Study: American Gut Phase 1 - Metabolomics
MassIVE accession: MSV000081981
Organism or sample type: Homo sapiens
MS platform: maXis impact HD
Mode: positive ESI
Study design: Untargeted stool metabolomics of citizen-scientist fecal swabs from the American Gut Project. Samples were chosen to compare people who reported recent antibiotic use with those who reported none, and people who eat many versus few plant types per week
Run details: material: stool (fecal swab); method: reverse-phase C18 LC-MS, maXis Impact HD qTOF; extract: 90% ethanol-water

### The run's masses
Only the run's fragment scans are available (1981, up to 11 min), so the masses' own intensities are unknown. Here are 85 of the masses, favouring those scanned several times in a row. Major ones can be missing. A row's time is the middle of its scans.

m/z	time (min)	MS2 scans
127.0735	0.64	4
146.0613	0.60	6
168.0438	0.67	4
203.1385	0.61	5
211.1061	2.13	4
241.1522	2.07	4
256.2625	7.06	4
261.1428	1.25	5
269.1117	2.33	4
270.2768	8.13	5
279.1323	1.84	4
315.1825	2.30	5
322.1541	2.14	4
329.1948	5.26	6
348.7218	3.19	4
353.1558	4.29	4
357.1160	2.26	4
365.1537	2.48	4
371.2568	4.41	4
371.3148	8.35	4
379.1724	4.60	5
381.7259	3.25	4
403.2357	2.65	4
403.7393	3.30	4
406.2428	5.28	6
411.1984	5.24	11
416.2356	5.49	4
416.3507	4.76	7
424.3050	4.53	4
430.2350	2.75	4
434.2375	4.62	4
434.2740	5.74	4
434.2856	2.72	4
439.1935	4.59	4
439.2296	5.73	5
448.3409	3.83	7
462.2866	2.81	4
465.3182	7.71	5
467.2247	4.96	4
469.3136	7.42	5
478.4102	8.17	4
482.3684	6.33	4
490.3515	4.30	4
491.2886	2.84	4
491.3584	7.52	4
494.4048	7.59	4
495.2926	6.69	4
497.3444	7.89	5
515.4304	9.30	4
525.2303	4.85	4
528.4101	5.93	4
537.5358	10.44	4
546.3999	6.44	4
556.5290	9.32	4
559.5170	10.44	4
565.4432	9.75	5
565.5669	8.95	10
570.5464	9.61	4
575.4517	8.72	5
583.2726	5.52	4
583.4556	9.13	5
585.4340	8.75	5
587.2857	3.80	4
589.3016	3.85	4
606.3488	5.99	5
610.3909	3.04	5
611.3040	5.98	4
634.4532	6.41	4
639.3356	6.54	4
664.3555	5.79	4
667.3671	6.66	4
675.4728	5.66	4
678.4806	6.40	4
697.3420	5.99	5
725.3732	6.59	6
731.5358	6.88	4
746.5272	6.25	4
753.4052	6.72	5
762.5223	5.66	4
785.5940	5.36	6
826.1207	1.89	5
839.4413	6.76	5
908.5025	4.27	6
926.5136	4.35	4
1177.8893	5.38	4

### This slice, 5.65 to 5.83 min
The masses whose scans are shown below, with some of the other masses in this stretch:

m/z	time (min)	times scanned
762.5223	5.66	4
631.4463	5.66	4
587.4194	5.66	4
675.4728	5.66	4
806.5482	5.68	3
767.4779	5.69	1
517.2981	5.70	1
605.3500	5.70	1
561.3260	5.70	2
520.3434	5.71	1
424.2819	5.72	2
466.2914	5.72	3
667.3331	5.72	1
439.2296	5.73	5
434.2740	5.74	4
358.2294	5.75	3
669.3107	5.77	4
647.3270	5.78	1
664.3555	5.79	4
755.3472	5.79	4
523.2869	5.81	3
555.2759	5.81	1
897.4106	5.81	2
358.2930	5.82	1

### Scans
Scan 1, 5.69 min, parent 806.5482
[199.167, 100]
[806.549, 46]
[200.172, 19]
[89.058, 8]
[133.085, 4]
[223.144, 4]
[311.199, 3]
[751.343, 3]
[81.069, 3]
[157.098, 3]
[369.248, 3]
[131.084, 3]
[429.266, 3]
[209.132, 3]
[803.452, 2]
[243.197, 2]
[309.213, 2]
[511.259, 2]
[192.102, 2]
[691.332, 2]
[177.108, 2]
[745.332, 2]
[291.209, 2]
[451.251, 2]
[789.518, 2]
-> [M+NH4]+ of C38H76O16; best candidate, uncertain: CCCCCCCCCC(=O)OCCOCCOCCOCCOCCOCCOCCOCCOCCOCCOCCOCCOCCOCCO. (p = 0.68). Likely class: Fatty Acyls. This scan alone may not settle the call.
Possible structures for C38H76O16 [M+NH4]+ (probability): CCCCCCCCCC(=O)OCCOCCOCCOCCOCCOCCOCCOCCOCCOCCOCCOCCOCCOCCO 0.68; something else 0.32
Peak formulas, by exact mass: 89.058 = C4H9O2+; 133.085 = C6H13O3+; 199.167 = C12H23O2+; 806.549 = C38H80NO16+ (precursor)

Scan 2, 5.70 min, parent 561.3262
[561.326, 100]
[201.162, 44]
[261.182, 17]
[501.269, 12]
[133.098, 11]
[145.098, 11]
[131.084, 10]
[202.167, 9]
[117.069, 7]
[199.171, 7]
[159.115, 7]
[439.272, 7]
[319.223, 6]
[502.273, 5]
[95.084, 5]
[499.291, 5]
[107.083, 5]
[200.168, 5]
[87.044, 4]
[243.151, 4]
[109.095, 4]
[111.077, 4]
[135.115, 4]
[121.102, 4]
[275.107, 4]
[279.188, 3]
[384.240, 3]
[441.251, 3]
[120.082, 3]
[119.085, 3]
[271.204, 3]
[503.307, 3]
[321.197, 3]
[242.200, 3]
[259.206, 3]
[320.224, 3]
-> Tentative composition C26H50NaO11+. This scan alone may not settle the call. (p = 0.72).
Possible structures for C26H50O11 [M+Na]+ (probability): CCCCCCCCCC(=O)OCCOCCOCCOCCOCCOCCOCCOCC(=O)O 0.29; something else 0.71
Peak formulas, by exact mass: 87.044 = C4H7O2+; 111.077 = C5H12NaO+; 117.069 = C9H9+; 119.085 = C9H11+; 131.084 = C10H11+; 159.115 = C12H15+; 201.162 = C15H21+; 243.151 = C11H24NaO4+; 259.206 = C18H27O+; 279.188 = C15H28NaO3+; 319.223 = C18H32NaO3+; 321.197 = C17H30NaO4+; 561.326 = C26H50NaO11+ (precursor)

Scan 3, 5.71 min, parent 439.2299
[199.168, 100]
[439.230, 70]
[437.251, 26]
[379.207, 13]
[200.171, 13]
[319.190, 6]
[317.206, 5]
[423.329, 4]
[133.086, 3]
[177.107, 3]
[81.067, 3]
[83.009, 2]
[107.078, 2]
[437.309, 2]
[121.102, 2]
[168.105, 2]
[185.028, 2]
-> Likely formula C21H36O8 ([M+Na]+, ion C21H36NaO8+). (p = 0.90). Likely class: Carboxylic acids and derivatives.
Possible structures for C21H36O8 [M+Na]+ (probability): [(2S,3S,4R)-2,3,4-triacetyloxytridecyl] acetate, CCCCCCCCCC(OC(C)=O)C(OC(C)=O)C(COC(C)=O)OC(C)=O 0.16; [7-acetyloxy-4,4-bis(3-acetyloxypropyl)heptyl] acetate, CC(=O)OCCCC(CCCOC(C)=O)(CCCOC(C)=O)CCCOC(C)=O 0.09; something else 0.75
Peak formulas, by exact mass: 199.168 = C12H23O2+; 319.190 = C19H27O4+; 439.230 = C21H36NaO8+ (precursor)

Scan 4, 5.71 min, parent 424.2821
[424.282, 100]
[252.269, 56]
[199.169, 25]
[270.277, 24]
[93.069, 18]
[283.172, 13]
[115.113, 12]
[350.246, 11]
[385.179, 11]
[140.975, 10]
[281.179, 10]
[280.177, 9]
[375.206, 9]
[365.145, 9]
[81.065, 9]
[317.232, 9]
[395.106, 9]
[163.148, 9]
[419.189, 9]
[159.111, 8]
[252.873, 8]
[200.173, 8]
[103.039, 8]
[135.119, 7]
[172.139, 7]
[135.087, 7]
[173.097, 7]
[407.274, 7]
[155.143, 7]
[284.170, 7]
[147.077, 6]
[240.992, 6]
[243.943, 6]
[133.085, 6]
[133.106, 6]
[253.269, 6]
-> Tentative composition C20H43NO6P+. This scan alone may not settle the call.

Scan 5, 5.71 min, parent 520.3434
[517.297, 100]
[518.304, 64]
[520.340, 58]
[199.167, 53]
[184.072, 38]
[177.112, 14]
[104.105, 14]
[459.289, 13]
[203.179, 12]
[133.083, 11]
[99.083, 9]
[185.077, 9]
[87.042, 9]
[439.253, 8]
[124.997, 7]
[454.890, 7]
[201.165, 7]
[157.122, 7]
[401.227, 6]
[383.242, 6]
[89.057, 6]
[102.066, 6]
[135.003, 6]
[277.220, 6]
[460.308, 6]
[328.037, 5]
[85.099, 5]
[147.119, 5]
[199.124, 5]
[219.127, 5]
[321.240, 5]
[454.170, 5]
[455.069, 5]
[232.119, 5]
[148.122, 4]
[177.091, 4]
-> Tentative composition C26H51NO7P+. This scan alone may not settle the call.

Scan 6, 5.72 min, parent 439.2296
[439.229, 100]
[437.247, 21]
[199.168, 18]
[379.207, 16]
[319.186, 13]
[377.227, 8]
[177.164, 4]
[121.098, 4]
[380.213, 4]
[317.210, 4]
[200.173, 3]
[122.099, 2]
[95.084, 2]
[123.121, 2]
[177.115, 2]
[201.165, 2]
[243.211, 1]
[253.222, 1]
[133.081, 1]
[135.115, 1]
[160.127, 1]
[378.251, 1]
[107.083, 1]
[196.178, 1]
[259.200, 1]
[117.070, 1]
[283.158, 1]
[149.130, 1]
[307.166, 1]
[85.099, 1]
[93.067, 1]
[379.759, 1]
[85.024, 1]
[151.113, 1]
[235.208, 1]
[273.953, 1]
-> Likely formula C21H36O8 ([M+Na]+, ion C21H36NaO8+). (p = 0.88). Likely class: Carboxylic acids and derivatives.
Possible structures for C21H36O8 [M+Na]+ (probability): [(2S,3S,4R)-2,3,4-triacetyloxytridecyl] acetate, CCCCCCCCCC(OC(C)=O)C(OC(C)=O)C(COC(C)=O)OC(C)=O 0.16; [7-acetyloxy-4,4-bis(3-acetyloxypropyl)heptyl] acetate, CC(=O)OCCCC(CCCOC(C)=O)(CCCOC(C)=O)CCCOC(C)=O 0.09; something else 0.75
Peak formulas, by exact mass: 85.024 = C2H6NaO2+; 85.099 = C6H13+; 95.084 = C7H11+; 117.070 = C9H9+; 135.115 = C10H15+; 177.164 = C13H21+; 199.168 = C12H23O2+; 243.211 = C18H27+; 259.200 = C16H28NaO+ loss of C5H8O7; 317.210 = C20H29O3+; 377.227 = C20H34NaO5+ loss of CH2O3; 439.229 = C21H36NaO8+ (precursor)

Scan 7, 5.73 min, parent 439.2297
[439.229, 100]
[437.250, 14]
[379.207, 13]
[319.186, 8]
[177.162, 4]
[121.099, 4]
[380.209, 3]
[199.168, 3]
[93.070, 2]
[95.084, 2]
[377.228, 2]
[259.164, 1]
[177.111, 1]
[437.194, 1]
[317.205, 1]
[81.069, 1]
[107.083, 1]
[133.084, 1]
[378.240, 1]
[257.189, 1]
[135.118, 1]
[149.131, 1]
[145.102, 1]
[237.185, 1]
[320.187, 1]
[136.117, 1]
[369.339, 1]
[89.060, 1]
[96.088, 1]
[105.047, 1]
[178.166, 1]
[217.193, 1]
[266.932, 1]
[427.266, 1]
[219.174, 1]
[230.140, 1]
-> Likely formula C21H36O8 ([M+Na]+, ion C21H36NaO8+). (p = 0.97). Likely class: Carboxylic acids and derivatives.
Peak formulas, by exact mass: 81.069 = C6H9+; 89.060 = C4H9O2+; 93.070 = C7H9+; 95.084 = C7H11+; 133.084 = C6H13O3+; 145.102 = C11H13+; 149.131 = C11H17+; 177.111 = C8H17O4+; 177.162 = C13H21+; 199.168 = C12H23O2+; 219.174 = C15H23O+; 237.185 = C15H25O2+; 257.189 = C18H25O+; 259.164 = C15H24NaO2+ loss of C6H12O6; 377.228 = C20H34NaO5+ loss of CH2O3; 439.229 = C21H36NaO8+ (precursor)

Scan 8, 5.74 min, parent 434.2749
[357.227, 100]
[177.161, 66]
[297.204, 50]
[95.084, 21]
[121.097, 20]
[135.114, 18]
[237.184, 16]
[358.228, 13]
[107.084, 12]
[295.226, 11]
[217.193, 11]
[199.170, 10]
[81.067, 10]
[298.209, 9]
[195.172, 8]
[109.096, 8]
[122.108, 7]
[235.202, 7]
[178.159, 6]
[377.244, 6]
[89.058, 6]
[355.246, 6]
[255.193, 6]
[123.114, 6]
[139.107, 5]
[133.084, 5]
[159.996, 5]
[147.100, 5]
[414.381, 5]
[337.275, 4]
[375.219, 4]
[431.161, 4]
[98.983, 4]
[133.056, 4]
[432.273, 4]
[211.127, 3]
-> Appears at about the same time as scan 3, and together they fit one molecule, C21H36O8, as [M+Na]+ there and [M+NH4]+ here. The ion is then C21H40NO8+.
Possible structures for C21H36O8 [M+NH4]+ (probability): [7-acetyloxy-4,4-bis(3-acetyloxypropyl)heptyl] acetate, CC(=O)OCCCC(CCCOC(C)=O)(CCCOC(C)=O)CCCOC(C)=O 0.07; [(2S,3S,4R)-2,3,4-triacetyloxytridecyl] acetate, CCCCCCCCCC(OC(C)=O)C(OC(C)=O)C(COC(C)=O)OC(C)=O 0.05; something else 0.88
Peak formulas, by exact mass: 81.067 = C6H9+; 89.058 = C4H9O2+; 95.084 = C7H11+; 107.084 = C8H11+; 133.084 = C6H13O3+; 147.100 = C7H15O3+; 177.161 = C13H21+; 178.159 = C12H20N+; 195.172 = C13H23O+; 199.170 = C12H23O2+; 217.193 = C16H25+; 235.202 = C16H27O+ loss of C5H13NO7; 237.184 = C15H25O2+ loss of C6H15NO6; 255.193 = C15H27O3+ loss of C6H13NO5; 295.226 = C18H31O3+ loss of C3H9NO5; 297.204 = C17H29O4+ loss of C4H11NO4; 355.246 = C20H35O5+ loss of CH5NO3; 357.227 = C19H33O6+ loss of C2H7NO2

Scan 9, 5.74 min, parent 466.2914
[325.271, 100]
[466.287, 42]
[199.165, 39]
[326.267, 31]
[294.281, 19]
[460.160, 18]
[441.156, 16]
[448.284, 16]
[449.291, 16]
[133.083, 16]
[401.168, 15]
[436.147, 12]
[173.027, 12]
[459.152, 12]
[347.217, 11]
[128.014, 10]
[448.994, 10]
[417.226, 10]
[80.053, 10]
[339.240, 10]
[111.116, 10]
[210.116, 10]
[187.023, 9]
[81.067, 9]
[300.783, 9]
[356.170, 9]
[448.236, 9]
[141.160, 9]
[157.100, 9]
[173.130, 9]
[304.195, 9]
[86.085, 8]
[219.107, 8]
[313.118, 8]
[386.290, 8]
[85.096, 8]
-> Tentative composition C22H45NO7P+. (p = 0.56).
Peak formulas, by exact mass: 81.067 = C6H9+; 111.116 = C8H15+; 133.083 = C6H13O3+; 157.100 = C12H13+; 173.130 = C13H17+; 199.165 = C12H23O2+; 325.271 = C20H37O3+ loss of C2H8NO4P; 326.267 = C19H36NO3+ loss of C3H9O4P; 347.217 = C21H31O4+; 466.287 = C22H45NO7P+ (precursor)

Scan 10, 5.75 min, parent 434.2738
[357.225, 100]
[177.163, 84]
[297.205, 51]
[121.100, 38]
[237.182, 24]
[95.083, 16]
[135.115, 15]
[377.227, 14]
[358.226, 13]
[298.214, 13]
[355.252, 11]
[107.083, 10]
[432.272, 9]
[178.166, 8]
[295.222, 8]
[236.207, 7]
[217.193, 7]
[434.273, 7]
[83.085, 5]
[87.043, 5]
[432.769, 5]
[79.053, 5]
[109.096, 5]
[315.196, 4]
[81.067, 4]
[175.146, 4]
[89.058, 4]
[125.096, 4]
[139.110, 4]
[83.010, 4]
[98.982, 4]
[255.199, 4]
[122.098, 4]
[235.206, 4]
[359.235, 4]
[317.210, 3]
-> Elutes with scan 3, and together they fit one molecule, C21H36O8, as [M+Na]+ there and [M+NH4]+ here. That would make the ion C21H40NO8+.
Possible structures for C21H36O8 [M+NH4]+ (probability): [7-acetyloxy-4,4-bis(3-acetyloxypropyl)heptyl] acetate, CC(=O)OCCCC(CCCOC(C)=O)(CCCOC(C)=O)CCCOC(C)=O 0.07; [(2S,3S,4R)-2,3,4-triacetyloxytridecyl] acetate, CCCCCCCCCC(OC(C)=O)C(OC(C)=O)C(COC(C)=O)OC(C)=O 0.05; something else 0.88
Peak formulas, by exact mass: 79.053 = C6H7+; 83.085 = C6H11+; 87.043 = C4H7O2+; 95.083 = C7H11+; 107.083 = C8H11+; 121.100 = C9H13+; 135.115 = C10H15+; 177.163 = C13H21+; 217.193 = C16H25+; 237.182 = C15H25O2+ loss of C6H15NO6; 295.222 = C18H31O3+ loss of C3H9NO5; 297.205 = C17H29O4+ loss of C4H11NO4; 298.214 = C20H28NO+; 357.225 = C19H33O6+ loss of C2H7NO2; 434.273 = C21H40NO8+ (precursor)

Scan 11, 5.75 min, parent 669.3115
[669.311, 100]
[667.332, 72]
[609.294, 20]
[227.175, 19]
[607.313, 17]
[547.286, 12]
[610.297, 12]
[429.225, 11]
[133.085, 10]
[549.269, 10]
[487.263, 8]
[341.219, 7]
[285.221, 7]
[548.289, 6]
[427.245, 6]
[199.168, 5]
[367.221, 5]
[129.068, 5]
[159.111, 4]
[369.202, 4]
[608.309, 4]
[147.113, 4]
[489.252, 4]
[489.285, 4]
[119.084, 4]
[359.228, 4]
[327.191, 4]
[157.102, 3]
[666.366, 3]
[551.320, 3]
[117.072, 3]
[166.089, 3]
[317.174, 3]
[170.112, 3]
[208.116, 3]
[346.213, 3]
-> Tentative composition C31H50NaO14+.

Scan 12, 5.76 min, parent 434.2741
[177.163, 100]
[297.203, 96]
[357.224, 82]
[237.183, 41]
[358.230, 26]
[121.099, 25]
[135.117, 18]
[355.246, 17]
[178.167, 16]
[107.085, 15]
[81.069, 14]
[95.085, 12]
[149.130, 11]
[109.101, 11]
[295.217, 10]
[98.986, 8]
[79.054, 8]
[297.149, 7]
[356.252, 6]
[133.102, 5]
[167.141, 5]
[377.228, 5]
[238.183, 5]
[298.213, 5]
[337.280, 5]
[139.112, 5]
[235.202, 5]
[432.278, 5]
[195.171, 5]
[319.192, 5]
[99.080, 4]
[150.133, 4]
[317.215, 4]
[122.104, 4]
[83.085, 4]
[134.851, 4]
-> Comes out with scan 3, and together they fit one molecule, C21H36O8, as [M+Na]+ there and [M+NH4]+ here. The ion is then C21H40NO8+.
Possible structures for C21H36O8 [M+NH4]+ (probability): [7-acetyloxy-4,4-bis(3-acetyloxypropyl)heptyl] acetate, CC(=O)OCCCC(CCCOC(C)=O)(CCCOC(C)=O)CCCOC(C)=O 0.07; [(2S,3S,4R)-2,3,4-triacetyloxytridecyl] acetate, CCCCCCCCCC(OC(C)=O)C(OC(C)=O)C(COC(C)=O)OC(C)=O 0.05; something else 0.88
Peak formulas, by exact mass: 79.054 = C6H7+; 81.069 = C6H9+; 95.085 = C7H11+; 99.080 = C6H11O+; 107.085 = C8H11+; 109.101 = C8H13+; 121.099 = C9H13+; 135.117 = C10H15+; 139.112 = C9H15O+; 149.130 = C11H17+; 167.141 = C11H19O+; 177.163 = C13H21+; 195.171 = C13H23O+; 235.202 = C16H27O+ loss of C5H13NO7; 237.183 = C15H25O2+ loss of C6H15NO6; 297.149 = C12H25O8+ loss of C9H15N; 297.203 = C17H29O4+ loss of C4H11NO4; 298.213 = C20H28NO+; 355.246 = C20H35O5+ loss of CH5NO3; 357.224 = C19H33O6+ loss of C2H7NO2

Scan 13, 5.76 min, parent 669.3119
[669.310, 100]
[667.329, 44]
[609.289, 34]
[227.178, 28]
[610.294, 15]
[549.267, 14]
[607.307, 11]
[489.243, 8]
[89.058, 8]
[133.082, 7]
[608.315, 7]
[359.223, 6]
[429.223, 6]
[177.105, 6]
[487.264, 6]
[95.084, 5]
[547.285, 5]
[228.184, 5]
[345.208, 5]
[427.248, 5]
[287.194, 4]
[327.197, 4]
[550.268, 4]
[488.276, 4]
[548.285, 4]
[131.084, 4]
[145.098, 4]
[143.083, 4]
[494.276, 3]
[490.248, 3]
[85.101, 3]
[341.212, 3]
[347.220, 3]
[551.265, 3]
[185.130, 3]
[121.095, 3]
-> Tentative composition C31H50NaO14+. (p = 0.71).
Peak formulas, by exact mass: 85.101 = C6H13+; 89.058 = C4H9O2+; 131.084 = C10H11+; 227.178 = C17H23+; 287.194 = C17H28NaO2+; 327.197 = C14H31O8+; 341.212 = C15H33O8+; 427.248 = C19H39O10+; 429.223 = C23H34NaO6+; 489.243 = C25H38NaO8+ loss of C6H12O6; 607.307 = C30H48NaO11+ loss of CH2O3; 669.310 = C31H50NaO14+ (precursor)

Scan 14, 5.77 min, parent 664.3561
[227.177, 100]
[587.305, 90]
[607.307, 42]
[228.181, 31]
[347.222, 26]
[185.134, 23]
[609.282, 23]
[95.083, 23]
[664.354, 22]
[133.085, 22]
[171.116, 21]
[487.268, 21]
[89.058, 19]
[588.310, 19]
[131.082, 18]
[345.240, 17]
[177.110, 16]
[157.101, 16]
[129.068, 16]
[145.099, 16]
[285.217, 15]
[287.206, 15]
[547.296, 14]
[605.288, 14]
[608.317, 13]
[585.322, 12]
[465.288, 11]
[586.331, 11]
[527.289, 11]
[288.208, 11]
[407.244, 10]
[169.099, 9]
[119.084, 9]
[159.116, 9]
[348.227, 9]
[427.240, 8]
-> Tentative composition C31H54NO14+. This ion alone may not settle the call. (p = 0.75).
Peak formulas, by exact mass: 89.058 = C4H9O2+; 95.083 = C7H11+; 119.084 = C9H11+; 129.068 = C10H9+; 133.085 = C6H13O3+; 145.099 = C11H13+; 157.101 = C12H13+; 159.116 = C12H15+; 169.099 = C13H13+; 171.116 = C13H15+; 177.110 = C8H17O4+; 227.177 = C17H23+; 285.217 = C20H29O+; 345.240 = C22H33O3+; 547.296 = C23H47O14+ loss of C8H7N; 585.322 = C30H49O11+ loss of CH5NO3; 587.305 = C29H47O12+ loss of C2H7NO2; 608.317 = C28H50NO13+ loss of C3H4O; 664.354 = C31H54NO14+ (precursor)

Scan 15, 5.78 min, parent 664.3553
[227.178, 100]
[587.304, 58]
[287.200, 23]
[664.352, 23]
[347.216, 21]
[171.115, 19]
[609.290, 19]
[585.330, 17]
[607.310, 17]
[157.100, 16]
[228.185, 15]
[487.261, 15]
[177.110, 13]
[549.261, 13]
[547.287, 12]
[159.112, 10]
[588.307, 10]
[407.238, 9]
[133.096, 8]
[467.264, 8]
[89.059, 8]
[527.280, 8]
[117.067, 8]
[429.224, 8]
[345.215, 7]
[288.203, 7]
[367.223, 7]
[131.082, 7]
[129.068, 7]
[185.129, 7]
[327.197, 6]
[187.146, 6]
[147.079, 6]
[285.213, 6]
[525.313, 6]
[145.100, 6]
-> Tentative composition C31H54NO14+. This ion alone may not settle the call. (p = 0.69).
Peak formulas, by exact mass: 89.059 = C4H9O2+; 129.068 = C10H9+; 131.082 = C10H11+; 145.100 = C11H13+; 147.079 = C10H11O+; 157.100 = C12H13+; 171.115 = C13H15+; 177.110 = C8H17O4+; 185.129 = C14H17+; 187.146 = C14H19+; 227.178 = C17H23+; 287.200 = C19H27O2+; 327.197 = C14H31O8+; 345.215 = C25H29O+; 347.216 = C21H31O4+; 407.238 = C23H35O6+; 429.224 = C18H37O11+; 467.264 = C25H39O8+ loss of C6H15NO6; 487.261 = C28H39O7+; 527.280 = C27H43O10+ loss of C4H11NO4; 549.261 = C29H41O10+; 587.304 = C29H47O12+ loss of C2H7NO2; 664.352 = C31H54NO14+ (precursor)

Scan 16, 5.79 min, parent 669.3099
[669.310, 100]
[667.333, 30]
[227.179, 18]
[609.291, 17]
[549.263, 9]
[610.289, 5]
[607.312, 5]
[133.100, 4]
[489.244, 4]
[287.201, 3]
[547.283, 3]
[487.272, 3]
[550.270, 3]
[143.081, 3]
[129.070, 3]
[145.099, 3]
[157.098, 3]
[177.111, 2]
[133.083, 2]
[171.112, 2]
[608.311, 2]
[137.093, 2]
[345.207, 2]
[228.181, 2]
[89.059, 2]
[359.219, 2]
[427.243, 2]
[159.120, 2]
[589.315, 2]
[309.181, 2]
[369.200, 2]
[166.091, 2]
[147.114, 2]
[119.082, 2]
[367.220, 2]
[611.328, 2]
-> Tentative composition C31H50NaO14+. (p = 0.71).
Peak formulas, by exact mass: 89.059 = C4H9O2+; 129.070 = C10H9+; 133.083 = C6H13O3+; 133.100 = C10H13+; 177.111 = C8H17O4+; 227.179 = C17H23+; 287.201 = C19H27O2+; 369.200 = C21H30NaO4+; 427.243 = C24H36NaO5+; 489.244 = C25H38NaO8+ loss of C6H12O6; 609.291 = C31H45O12+; 669.310 = C31H50NaO14+ (precursor)

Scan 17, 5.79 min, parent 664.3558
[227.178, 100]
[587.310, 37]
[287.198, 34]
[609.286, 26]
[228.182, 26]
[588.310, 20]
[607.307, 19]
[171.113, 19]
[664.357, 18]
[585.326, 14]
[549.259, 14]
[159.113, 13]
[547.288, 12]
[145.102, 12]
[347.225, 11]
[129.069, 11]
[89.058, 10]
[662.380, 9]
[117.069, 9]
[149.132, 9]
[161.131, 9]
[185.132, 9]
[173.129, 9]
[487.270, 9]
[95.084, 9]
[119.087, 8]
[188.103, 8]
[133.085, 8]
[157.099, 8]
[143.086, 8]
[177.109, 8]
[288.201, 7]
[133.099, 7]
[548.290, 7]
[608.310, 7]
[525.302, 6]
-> Tentative composition C31H54NO14+. This ion alone may not settle the call. (p = 0.65).
Peak formulas, by exact mass: 89.058 = C4H9O2+; 95.084 = C7H11+; 117.069 = C9H9+; 129.069 = C10H9+; 133.085 = C6H13O3+; 133.099 = C10H13+; 143.086 = C11H11+; 145.102 = C11H13+; 149.132 = C11H17+; 157.099 = C12H13+; 159.113 = C12H15+; 161.131 = C12H17+; 173.129 = C13H17+; 177.109 = C8H17O4+; 185.132 = C14H17+; 227.178 = C17H23+; 287.198 = C19H27O2+; 525.302 = C28H45O9+ loss of C3H9NO5; 548.290 = C22H46NO14+ loss of C9H8; 549.259 = C29H41O10+; 585.326 = C30H49O11+ loss of CH5NO3

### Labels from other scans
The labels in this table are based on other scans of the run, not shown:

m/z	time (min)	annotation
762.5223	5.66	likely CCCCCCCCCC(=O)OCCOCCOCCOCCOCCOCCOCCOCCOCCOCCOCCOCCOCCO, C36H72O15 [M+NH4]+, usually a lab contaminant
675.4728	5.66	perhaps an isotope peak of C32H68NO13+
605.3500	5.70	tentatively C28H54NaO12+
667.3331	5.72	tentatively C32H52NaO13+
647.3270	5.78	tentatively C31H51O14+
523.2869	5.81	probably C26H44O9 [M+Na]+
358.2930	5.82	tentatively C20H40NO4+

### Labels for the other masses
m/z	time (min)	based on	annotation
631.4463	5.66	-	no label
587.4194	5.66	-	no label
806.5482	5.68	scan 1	tentatively CCCCCCCCCC(=O)OCCOCCOCCOCCOCCOCCOCCOCCOCCOCCOCCOCCOCCOCCO, C38H76O16 [M+NH4]+, usually a lab contaminant
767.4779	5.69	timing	probably [M+Na]+ of the molecule that gives 762.5223 (C36H72O15), usually a lab contaminant
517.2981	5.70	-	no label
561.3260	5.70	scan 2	tentatively C26H50NaO11+
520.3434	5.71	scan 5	tentatively C26H51NO7P+
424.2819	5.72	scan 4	tentatively C20H43NO6P+
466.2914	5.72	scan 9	tentatively C22H45NO7P+
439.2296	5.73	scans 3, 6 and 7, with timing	probably [M+Na]+ of the molecule that gives 434.2740 (C21H36O8)
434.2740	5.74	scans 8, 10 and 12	probably C21H36O8 [M+NH4]+
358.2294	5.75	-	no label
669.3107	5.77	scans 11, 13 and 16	tentatively C31H50NaO14+
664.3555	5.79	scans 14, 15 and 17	tentatively C31H54NO14+
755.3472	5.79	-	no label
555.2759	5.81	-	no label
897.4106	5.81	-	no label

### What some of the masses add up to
- At 5.66 min, 2 masses probably come from one molecule, likely CCCCCCCCCC(=O)OCCOCCOCCOCCOCCOCCOCCOCCOCCOCCOCCOCCOCCO (C36H72O15), usually a lab contaminant: 762.5223 [M+NH4]+ and 767.4779 [M+Na]+.
- At 5.74 min, 2 masses probably come from one molecule, C21H36O8: 434.2740 [M+NH4]+ and 439.2296 [M+Na]+.